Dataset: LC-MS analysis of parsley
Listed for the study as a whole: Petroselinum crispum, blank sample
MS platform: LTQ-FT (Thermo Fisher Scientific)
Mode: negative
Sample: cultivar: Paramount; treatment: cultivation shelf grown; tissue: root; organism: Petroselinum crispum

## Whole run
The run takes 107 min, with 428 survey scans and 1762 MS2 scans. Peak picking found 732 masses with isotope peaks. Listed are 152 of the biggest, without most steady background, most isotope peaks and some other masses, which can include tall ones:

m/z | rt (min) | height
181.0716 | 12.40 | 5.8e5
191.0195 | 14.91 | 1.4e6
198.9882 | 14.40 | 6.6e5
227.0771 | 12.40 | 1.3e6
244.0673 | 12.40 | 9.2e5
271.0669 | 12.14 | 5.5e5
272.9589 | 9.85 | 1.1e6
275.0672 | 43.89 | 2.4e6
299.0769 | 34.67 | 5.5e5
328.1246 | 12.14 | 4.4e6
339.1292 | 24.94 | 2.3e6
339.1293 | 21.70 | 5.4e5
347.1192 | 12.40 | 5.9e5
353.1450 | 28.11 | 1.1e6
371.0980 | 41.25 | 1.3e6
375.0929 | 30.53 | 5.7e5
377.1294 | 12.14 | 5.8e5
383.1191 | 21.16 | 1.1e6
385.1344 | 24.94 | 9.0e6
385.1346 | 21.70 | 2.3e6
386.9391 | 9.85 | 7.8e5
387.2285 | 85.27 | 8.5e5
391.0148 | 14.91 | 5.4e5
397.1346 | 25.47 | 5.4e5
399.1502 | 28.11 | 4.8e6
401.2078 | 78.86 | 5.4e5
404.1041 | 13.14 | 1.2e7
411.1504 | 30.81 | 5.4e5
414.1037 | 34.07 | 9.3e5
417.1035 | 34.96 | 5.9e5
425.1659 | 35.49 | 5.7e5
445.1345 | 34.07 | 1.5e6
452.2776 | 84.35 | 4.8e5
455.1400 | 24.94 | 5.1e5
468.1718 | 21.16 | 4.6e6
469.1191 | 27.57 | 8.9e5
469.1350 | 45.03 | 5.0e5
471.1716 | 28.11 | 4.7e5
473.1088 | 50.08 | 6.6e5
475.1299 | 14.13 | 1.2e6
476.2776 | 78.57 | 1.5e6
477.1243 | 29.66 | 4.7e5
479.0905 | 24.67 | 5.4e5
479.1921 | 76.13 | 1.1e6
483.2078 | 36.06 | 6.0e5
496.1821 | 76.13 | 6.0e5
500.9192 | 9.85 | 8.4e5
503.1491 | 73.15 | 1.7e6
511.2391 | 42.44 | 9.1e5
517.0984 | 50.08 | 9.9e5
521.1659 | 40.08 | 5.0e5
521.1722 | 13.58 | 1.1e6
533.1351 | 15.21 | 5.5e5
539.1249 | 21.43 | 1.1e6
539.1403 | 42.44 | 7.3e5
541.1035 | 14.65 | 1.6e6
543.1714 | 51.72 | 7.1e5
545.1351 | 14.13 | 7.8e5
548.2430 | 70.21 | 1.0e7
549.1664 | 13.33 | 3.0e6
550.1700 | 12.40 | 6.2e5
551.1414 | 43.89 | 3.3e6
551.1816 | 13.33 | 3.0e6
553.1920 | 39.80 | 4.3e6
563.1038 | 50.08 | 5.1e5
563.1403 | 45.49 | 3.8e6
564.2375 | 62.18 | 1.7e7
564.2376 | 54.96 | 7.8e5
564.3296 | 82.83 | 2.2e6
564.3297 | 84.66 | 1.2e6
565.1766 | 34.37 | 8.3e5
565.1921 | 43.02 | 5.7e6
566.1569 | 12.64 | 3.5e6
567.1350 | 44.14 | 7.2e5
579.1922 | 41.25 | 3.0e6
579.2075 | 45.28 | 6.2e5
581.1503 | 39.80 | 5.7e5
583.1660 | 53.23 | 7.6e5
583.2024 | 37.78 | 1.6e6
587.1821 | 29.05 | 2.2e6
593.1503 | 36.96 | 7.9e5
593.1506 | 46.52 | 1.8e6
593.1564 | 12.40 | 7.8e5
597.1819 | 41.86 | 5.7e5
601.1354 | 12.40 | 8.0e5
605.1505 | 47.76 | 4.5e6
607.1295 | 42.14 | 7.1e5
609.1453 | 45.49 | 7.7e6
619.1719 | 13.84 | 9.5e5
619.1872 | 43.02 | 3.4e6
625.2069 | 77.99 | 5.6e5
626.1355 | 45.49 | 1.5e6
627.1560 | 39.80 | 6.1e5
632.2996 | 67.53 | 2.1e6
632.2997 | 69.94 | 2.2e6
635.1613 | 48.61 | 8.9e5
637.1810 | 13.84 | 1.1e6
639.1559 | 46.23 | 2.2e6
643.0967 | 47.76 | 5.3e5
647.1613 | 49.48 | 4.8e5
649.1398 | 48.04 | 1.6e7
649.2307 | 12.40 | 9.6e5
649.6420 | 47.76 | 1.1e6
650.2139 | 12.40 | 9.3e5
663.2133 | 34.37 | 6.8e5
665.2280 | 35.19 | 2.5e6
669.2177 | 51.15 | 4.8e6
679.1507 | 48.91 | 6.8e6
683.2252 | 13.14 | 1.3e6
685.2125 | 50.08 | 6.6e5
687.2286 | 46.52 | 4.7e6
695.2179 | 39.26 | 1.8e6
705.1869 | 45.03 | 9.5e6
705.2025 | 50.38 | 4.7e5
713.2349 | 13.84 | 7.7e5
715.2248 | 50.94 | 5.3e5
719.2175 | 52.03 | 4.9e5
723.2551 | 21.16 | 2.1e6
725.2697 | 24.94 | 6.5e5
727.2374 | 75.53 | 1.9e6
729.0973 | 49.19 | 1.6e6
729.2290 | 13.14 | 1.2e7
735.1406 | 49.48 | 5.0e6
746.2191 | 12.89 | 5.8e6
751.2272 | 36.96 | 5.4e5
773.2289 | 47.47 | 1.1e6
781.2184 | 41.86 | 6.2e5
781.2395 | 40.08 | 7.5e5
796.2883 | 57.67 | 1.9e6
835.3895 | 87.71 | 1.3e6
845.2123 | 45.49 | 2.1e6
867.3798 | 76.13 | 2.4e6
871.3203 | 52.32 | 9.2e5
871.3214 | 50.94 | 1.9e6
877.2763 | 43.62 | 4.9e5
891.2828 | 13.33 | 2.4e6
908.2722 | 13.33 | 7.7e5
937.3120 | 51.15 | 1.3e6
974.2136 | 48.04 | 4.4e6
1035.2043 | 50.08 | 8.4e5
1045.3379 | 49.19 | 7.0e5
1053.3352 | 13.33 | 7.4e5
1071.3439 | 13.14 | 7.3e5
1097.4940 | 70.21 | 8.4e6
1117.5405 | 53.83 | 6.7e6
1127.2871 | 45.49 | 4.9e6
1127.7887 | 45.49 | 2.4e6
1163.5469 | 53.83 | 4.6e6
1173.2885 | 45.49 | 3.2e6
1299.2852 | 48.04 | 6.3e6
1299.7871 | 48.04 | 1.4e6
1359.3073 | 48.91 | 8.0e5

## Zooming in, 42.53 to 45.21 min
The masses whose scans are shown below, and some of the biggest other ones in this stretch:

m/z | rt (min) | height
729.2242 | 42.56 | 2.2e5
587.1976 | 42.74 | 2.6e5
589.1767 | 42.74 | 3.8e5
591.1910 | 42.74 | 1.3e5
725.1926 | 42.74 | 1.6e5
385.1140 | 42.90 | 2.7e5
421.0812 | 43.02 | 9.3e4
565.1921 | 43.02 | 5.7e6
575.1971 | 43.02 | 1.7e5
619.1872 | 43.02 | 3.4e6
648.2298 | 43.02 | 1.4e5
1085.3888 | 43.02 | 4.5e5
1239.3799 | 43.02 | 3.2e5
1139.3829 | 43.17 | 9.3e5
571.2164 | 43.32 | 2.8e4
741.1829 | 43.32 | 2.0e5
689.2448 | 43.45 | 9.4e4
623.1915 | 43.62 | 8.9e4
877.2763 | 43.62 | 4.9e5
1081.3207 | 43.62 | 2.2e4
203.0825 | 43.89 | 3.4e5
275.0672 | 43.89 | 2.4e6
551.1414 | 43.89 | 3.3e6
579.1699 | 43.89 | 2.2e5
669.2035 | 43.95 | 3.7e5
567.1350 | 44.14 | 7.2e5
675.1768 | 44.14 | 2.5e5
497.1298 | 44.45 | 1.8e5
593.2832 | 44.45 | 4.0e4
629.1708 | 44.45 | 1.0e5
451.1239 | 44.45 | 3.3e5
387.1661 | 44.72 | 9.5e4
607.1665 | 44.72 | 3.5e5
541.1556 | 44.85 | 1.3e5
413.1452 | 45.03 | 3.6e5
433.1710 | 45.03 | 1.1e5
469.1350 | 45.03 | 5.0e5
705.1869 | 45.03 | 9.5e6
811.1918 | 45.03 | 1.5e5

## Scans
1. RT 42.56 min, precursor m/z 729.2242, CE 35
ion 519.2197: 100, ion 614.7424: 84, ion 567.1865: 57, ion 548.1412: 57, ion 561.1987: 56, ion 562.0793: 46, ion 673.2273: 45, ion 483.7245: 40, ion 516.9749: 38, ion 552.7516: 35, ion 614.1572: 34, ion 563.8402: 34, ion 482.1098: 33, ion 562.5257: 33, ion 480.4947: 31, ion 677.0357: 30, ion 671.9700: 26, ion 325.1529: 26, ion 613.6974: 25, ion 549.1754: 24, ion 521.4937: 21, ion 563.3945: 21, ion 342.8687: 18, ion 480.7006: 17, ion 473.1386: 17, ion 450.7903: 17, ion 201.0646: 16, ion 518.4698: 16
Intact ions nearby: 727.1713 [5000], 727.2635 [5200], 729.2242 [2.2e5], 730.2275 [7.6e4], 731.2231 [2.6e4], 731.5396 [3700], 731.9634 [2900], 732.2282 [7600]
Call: Best ion formula, uncertain: C32H41O19-. A better scan would help confirm this. Some main peaks are unassigned, so the spectrum may be mixed.

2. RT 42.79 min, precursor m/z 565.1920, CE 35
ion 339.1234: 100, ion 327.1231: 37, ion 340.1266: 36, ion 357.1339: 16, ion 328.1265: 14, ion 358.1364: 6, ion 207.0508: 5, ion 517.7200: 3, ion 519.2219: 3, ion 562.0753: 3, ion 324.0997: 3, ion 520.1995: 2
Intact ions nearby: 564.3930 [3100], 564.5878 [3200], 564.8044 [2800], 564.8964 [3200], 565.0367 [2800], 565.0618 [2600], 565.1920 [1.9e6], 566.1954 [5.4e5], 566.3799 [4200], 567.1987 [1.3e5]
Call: Best ion formula, uncertain: C27H33O13-. A better scan would help confirm this.
Assigned peaks:
- 207.0508 C7H11O7-
- 327.1231 C19H19O5-
- 339.1234 C20H19O5-
- 357.1339 C20H21O6-

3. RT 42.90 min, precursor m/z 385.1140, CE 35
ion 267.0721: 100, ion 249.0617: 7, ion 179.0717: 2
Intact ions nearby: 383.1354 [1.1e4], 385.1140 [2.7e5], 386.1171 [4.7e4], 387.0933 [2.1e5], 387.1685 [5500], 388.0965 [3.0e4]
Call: Best formula C17H22O10 as [M-H]-; not identified further.
Assigned peaks:
- 249.0617 C9H13O8-
- 267.0721 C9H15O9-

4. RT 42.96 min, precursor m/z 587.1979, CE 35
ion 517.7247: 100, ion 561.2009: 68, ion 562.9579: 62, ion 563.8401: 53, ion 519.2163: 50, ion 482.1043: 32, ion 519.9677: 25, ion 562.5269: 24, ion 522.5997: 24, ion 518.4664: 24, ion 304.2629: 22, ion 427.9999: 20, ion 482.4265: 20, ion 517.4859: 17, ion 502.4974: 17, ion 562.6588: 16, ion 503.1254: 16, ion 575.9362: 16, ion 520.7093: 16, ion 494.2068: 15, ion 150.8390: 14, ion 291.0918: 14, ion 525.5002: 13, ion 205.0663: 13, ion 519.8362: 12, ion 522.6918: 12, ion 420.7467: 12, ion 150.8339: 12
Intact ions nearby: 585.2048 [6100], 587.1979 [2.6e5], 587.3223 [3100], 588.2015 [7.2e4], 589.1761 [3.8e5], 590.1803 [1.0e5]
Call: Best ion formula, uncertain: C26H35O15-. Some main peaks are unassigned, so the spectrum may be mixed.

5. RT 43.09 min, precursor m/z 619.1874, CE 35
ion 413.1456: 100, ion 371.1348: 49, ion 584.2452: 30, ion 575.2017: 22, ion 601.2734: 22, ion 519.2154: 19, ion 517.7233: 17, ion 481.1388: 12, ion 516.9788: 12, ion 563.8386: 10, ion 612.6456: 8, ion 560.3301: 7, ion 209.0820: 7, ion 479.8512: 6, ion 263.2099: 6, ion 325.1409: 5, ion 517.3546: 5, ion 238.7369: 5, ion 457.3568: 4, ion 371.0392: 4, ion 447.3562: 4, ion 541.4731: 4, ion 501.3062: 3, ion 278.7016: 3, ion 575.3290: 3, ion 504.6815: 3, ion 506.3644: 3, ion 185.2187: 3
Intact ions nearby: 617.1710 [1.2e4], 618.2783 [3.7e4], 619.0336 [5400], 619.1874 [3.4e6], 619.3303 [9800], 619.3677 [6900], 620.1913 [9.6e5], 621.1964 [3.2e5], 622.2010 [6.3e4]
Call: Best ion formula, uncertain: C26H35O17-.
Assigned peaks:
- 209.0820 C11H13O4-
- 371.1348 C17H23O9-
- 413.1456 C19H25O10-

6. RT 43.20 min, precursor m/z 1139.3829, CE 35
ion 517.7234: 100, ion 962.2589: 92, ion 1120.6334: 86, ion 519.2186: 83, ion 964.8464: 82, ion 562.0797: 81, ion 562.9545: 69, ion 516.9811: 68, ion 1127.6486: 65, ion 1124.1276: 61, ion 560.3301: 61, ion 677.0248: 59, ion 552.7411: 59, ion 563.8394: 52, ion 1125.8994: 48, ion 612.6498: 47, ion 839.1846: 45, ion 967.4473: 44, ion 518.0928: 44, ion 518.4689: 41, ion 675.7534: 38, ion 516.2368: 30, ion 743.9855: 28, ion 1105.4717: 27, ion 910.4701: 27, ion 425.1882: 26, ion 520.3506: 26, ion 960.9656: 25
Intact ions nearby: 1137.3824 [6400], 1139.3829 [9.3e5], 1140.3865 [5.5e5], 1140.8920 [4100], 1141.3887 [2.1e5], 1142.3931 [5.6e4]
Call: Best ion formula, uncertain: C52H67O28-. Some main peaks are unassigned, so the spectrum may be mixed.

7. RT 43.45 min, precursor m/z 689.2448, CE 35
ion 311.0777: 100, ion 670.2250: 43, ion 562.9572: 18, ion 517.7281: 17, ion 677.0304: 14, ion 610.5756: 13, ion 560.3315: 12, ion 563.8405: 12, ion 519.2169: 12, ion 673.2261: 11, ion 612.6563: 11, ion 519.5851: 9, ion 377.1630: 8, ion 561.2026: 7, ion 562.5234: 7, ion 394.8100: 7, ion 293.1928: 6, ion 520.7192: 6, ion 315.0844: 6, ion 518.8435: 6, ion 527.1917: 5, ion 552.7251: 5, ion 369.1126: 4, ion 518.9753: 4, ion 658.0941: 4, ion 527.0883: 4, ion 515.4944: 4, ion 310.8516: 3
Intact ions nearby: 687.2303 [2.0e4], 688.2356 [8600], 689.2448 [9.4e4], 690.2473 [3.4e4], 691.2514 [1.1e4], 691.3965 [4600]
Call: Best ion formula, uncertain: C34H41O15-.
Assigned peaks:
- 311.0777 C14H15O8-
- 369.1126 C24H17O4-
- 527.1917 C28H31O10-
- 670.2250 C34H38O14-•

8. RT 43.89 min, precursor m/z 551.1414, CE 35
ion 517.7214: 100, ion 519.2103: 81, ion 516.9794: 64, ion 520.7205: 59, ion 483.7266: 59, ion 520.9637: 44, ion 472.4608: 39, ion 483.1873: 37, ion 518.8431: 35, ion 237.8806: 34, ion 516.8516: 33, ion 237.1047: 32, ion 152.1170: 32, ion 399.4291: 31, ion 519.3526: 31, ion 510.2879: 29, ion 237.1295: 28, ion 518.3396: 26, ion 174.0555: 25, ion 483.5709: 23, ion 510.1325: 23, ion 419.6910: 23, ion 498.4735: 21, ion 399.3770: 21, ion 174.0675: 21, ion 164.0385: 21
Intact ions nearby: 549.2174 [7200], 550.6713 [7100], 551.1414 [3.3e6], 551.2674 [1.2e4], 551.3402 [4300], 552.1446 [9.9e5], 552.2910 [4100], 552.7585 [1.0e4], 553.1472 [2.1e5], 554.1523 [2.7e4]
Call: Best ion formula, uncertain: C25H27O14-. A better scan would help confirm this. Some main peaks are unassigned, so the spectrum may be mixed.

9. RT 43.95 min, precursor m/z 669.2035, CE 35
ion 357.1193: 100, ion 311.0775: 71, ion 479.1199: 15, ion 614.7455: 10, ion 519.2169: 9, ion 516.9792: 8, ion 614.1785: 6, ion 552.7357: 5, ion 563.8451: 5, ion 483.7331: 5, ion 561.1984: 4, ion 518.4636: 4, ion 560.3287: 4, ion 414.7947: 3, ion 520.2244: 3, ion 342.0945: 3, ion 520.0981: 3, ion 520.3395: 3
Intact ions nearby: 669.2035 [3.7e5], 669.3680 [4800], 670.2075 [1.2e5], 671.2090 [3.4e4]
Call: Ion formula C30H37O17-; adduct and structure open.
Assigned peaks:
- 311.0775 C14H15O8-
- 357.1193 C16H21O9-
- 479.1199 C22H23O12-
- 561.1984 C28H33O12-

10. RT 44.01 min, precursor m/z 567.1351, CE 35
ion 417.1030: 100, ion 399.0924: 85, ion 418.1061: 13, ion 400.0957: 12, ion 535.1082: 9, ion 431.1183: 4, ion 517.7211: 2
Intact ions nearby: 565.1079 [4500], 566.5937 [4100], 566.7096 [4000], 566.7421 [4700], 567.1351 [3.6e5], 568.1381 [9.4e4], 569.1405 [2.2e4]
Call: Ion C25H27O15-, likely [M-H]- of C25H28O15; structure open.
Assigned peaks:
- 399.0924 C17H19O11-
- 417.1030 C17H21O12-
- 431.1183 C18H23O12-
- 535.1082 C24H23O14- loss of CH4O
Structure candidates for C25H28O15 [M-H]-, most likely first:
- 0.15 COc1cc(C(=O)OCC2(O)COC(OC3C(Oc4ccc(O)c(C(=O)O)c4)OCC(O)C3O)C2O)ccc1O
- 0.85 other

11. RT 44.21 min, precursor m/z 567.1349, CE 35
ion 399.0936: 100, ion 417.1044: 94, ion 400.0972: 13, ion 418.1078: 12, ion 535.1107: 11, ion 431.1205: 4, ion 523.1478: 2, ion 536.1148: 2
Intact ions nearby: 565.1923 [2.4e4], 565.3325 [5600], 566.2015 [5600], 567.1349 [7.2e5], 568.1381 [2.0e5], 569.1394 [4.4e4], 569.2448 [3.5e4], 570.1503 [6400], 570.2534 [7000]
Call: Ion C25H27O15-, likely [M-H]- of C25H28O15; structure open.
Assigned peaks:
- 399.0936 C17H19O11-
- 417.1044 C17H21O12-
- 431.1205 C18H23O12-
- 535.1107 C24H23O14- loss of CH4O
Structure candidates for C25H28O15 [M-H]-, most likely first:
- 0.15 COc1cc(C(=O)OCC2(O)COC(OC3C(Oc4ccc(O)c(C(=O)O)c4)OCC(O)C3O)C2O)ccc1O
- 0.85 other

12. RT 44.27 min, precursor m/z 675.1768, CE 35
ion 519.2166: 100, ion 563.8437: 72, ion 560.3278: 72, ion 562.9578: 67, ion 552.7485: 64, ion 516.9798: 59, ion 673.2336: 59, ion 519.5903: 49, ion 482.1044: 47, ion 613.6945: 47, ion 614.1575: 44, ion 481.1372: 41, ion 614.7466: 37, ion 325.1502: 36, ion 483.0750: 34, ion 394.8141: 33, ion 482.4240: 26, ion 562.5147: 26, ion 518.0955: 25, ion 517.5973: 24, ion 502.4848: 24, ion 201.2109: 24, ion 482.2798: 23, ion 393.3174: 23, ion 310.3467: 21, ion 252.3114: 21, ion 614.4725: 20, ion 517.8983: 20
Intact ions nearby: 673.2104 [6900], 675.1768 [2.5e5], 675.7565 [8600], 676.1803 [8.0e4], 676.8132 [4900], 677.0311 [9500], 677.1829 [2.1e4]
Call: Best ion formula, uncertain: C28H35O19-. Another ion of the same compound would help confirm this. Some main peaks are unassigned, so the spectrum may be mixed.

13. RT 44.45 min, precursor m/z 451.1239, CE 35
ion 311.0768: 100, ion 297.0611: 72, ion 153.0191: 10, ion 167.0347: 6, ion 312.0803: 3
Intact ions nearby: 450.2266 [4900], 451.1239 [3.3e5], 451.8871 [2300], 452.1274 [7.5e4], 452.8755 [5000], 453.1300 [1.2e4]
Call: Best ion formula, uncertain: C21H23O11-.
Assigned peaks:
- 153.0191 C7H5O4-
- 167.0347 C8H7O4-
- 297.0611 C13H13O8-
- 311.0768 C14H15O8-

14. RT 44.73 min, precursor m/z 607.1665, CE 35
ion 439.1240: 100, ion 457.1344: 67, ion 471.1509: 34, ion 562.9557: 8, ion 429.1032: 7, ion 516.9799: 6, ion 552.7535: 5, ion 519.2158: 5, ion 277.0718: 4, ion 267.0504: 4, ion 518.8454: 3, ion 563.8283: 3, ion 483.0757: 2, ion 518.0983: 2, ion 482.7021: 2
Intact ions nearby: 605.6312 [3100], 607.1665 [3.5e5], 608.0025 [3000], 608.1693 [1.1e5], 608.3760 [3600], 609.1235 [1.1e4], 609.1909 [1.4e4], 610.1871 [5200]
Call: Ion formula C28H31O15-; adduct and structure open.
Assigned peaks:
- 277.0718 C14H13O6-
- 429.1032 C18H21O12-
- 439.1240 C20H23O11-
- 457.1344 C20H25O12-
- 471.1509 C21H27O12-

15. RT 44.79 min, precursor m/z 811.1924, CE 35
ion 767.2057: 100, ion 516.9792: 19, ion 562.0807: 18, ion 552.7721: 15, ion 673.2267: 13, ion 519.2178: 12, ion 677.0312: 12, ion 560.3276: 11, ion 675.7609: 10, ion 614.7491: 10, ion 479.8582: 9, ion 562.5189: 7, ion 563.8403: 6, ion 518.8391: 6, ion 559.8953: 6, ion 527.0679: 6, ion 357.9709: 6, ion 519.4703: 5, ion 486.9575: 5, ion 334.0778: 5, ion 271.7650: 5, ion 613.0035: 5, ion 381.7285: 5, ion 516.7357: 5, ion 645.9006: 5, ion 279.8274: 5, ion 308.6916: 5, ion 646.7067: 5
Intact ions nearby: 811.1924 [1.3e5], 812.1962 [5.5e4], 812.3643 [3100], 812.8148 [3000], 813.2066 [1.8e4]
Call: Best ion formula, uncertain: C35H39O22-.
Assigned peaks:
- 527.0679 C21H19O16-
- 562.0807 C21H22O18-•
- 767.2057 C34H39O20- loss of CO2
Structure candidates for C35H40O22 [M-H]-, most likely first:
- 0.15 O=C(O)CC(=O)OCC1OC(Oc2ccc3c(=O)cc(-c4ccc(O)c(O)c4)oc3c2)C(OC2OCC(O)(CO)C2O)C(O)C1OC1OC(CO)C(O)C(O)C1O
- 0.85 other

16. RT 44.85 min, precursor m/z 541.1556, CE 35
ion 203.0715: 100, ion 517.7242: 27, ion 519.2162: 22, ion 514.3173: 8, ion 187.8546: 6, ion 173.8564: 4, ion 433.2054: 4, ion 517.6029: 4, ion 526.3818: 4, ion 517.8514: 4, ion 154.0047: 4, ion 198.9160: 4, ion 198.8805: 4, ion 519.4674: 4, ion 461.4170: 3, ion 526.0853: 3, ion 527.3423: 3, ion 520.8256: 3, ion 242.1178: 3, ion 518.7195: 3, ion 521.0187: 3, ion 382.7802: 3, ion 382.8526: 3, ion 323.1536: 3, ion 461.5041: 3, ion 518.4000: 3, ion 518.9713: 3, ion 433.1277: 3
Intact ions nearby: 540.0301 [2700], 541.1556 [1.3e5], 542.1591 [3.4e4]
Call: Best ion formula, uncertain: C24H29O14-.
Assigned peaks:
- 203.0715 C12H11O3-

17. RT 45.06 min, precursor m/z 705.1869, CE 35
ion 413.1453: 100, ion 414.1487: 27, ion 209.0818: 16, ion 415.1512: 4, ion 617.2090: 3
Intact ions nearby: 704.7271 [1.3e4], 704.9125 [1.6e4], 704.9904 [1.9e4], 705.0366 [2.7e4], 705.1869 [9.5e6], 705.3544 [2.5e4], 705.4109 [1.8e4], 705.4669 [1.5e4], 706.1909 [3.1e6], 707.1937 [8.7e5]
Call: Best ion formula, uncertain: C29H37O20-. Another ion of the same compound would help confirm this.
Assigned peaks:
- 209.0818 C11H13O4-
- 413.1453 C19H25O10-

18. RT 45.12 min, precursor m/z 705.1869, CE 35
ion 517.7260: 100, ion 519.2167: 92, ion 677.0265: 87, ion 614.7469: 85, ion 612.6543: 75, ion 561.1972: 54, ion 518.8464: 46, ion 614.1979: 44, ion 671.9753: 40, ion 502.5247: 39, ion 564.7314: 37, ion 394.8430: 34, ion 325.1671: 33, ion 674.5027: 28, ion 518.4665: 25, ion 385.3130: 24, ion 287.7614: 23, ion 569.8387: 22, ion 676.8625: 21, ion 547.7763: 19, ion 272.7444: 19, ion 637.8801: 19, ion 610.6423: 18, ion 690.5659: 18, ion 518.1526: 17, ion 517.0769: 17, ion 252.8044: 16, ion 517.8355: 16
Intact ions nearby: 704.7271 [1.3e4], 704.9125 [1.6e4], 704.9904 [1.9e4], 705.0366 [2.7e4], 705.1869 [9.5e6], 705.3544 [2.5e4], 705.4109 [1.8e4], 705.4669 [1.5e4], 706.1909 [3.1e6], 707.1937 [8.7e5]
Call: Best ion formula, uncertain: C29H37O20-. Another ion of the same compound would help confirm this. Some main peaks are unassigned, so the spectrum may be mixed.

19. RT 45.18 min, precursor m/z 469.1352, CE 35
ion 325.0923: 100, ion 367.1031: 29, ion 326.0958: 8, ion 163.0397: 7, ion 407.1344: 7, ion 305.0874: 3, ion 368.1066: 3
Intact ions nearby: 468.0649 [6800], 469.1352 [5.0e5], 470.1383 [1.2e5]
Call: Ion C21H25O12-, likely [M-H]- of C21H26O12; structure open.
Assigned peaks:
- 163.0397 C9H7O3-
- 325.0923 C15H17O8-
- 367.1031 C17H19O9-
- 407.1344 C20H23O9- loss of CH2O3

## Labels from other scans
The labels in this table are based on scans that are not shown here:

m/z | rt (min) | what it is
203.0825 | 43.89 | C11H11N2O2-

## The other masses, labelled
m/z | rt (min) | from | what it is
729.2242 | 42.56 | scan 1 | tentatively C32H41O19- (the spectrum may be mixed)
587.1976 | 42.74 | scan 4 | tentatively C26H35O15- (the spectrum may be mixed)
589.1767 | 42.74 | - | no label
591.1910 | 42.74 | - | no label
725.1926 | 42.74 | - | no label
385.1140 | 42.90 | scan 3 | probably C17H22O10 [M-H]-
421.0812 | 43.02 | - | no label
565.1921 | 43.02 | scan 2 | tentatively C27H33O13-
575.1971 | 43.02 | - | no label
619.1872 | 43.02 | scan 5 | tentatively C26H35O17-
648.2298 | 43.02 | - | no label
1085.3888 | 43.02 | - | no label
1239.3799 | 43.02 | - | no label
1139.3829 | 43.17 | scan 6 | tentatively C52H67O28- (the spectrum may be mixed)
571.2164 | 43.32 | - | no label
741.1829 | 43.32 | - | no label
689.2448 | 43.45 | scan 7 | tentatively C34H41O15-
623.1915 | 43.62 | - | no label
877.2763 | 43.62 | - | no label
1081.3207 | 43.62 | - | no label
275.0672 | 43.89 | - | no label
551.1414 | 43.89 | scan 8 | tentatively C25H27O14- (the spectrum may be mixed)
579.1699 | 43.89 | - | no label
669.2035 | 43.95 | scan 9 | C30H37O17-
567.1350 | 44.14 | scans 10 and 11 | probably C25H28O15 [M-H]-
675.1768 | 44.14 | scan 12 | tentatively C28H35O19- (the spectrum may be mixed)
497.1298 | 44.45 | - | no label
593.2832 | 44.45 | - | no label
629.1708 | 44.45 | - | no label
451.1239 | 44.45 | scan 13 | tentatively C21H23O11-
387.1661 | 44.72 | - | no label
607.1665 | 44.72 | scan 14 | C28H31O15-
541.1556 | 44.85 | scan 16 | tentatively C24H29O14-
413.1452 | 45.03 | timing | probably an in-source fragment of the molecule that gives 705.1869 (tentatively C29H37O20-)
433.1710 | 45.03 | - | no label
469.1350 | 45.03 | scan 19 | probably C21H26O12 [M-H]-
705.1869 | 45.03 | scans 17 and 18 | tentatively C29H37O20-
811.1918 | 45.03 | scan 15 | tentatively C35H39O22-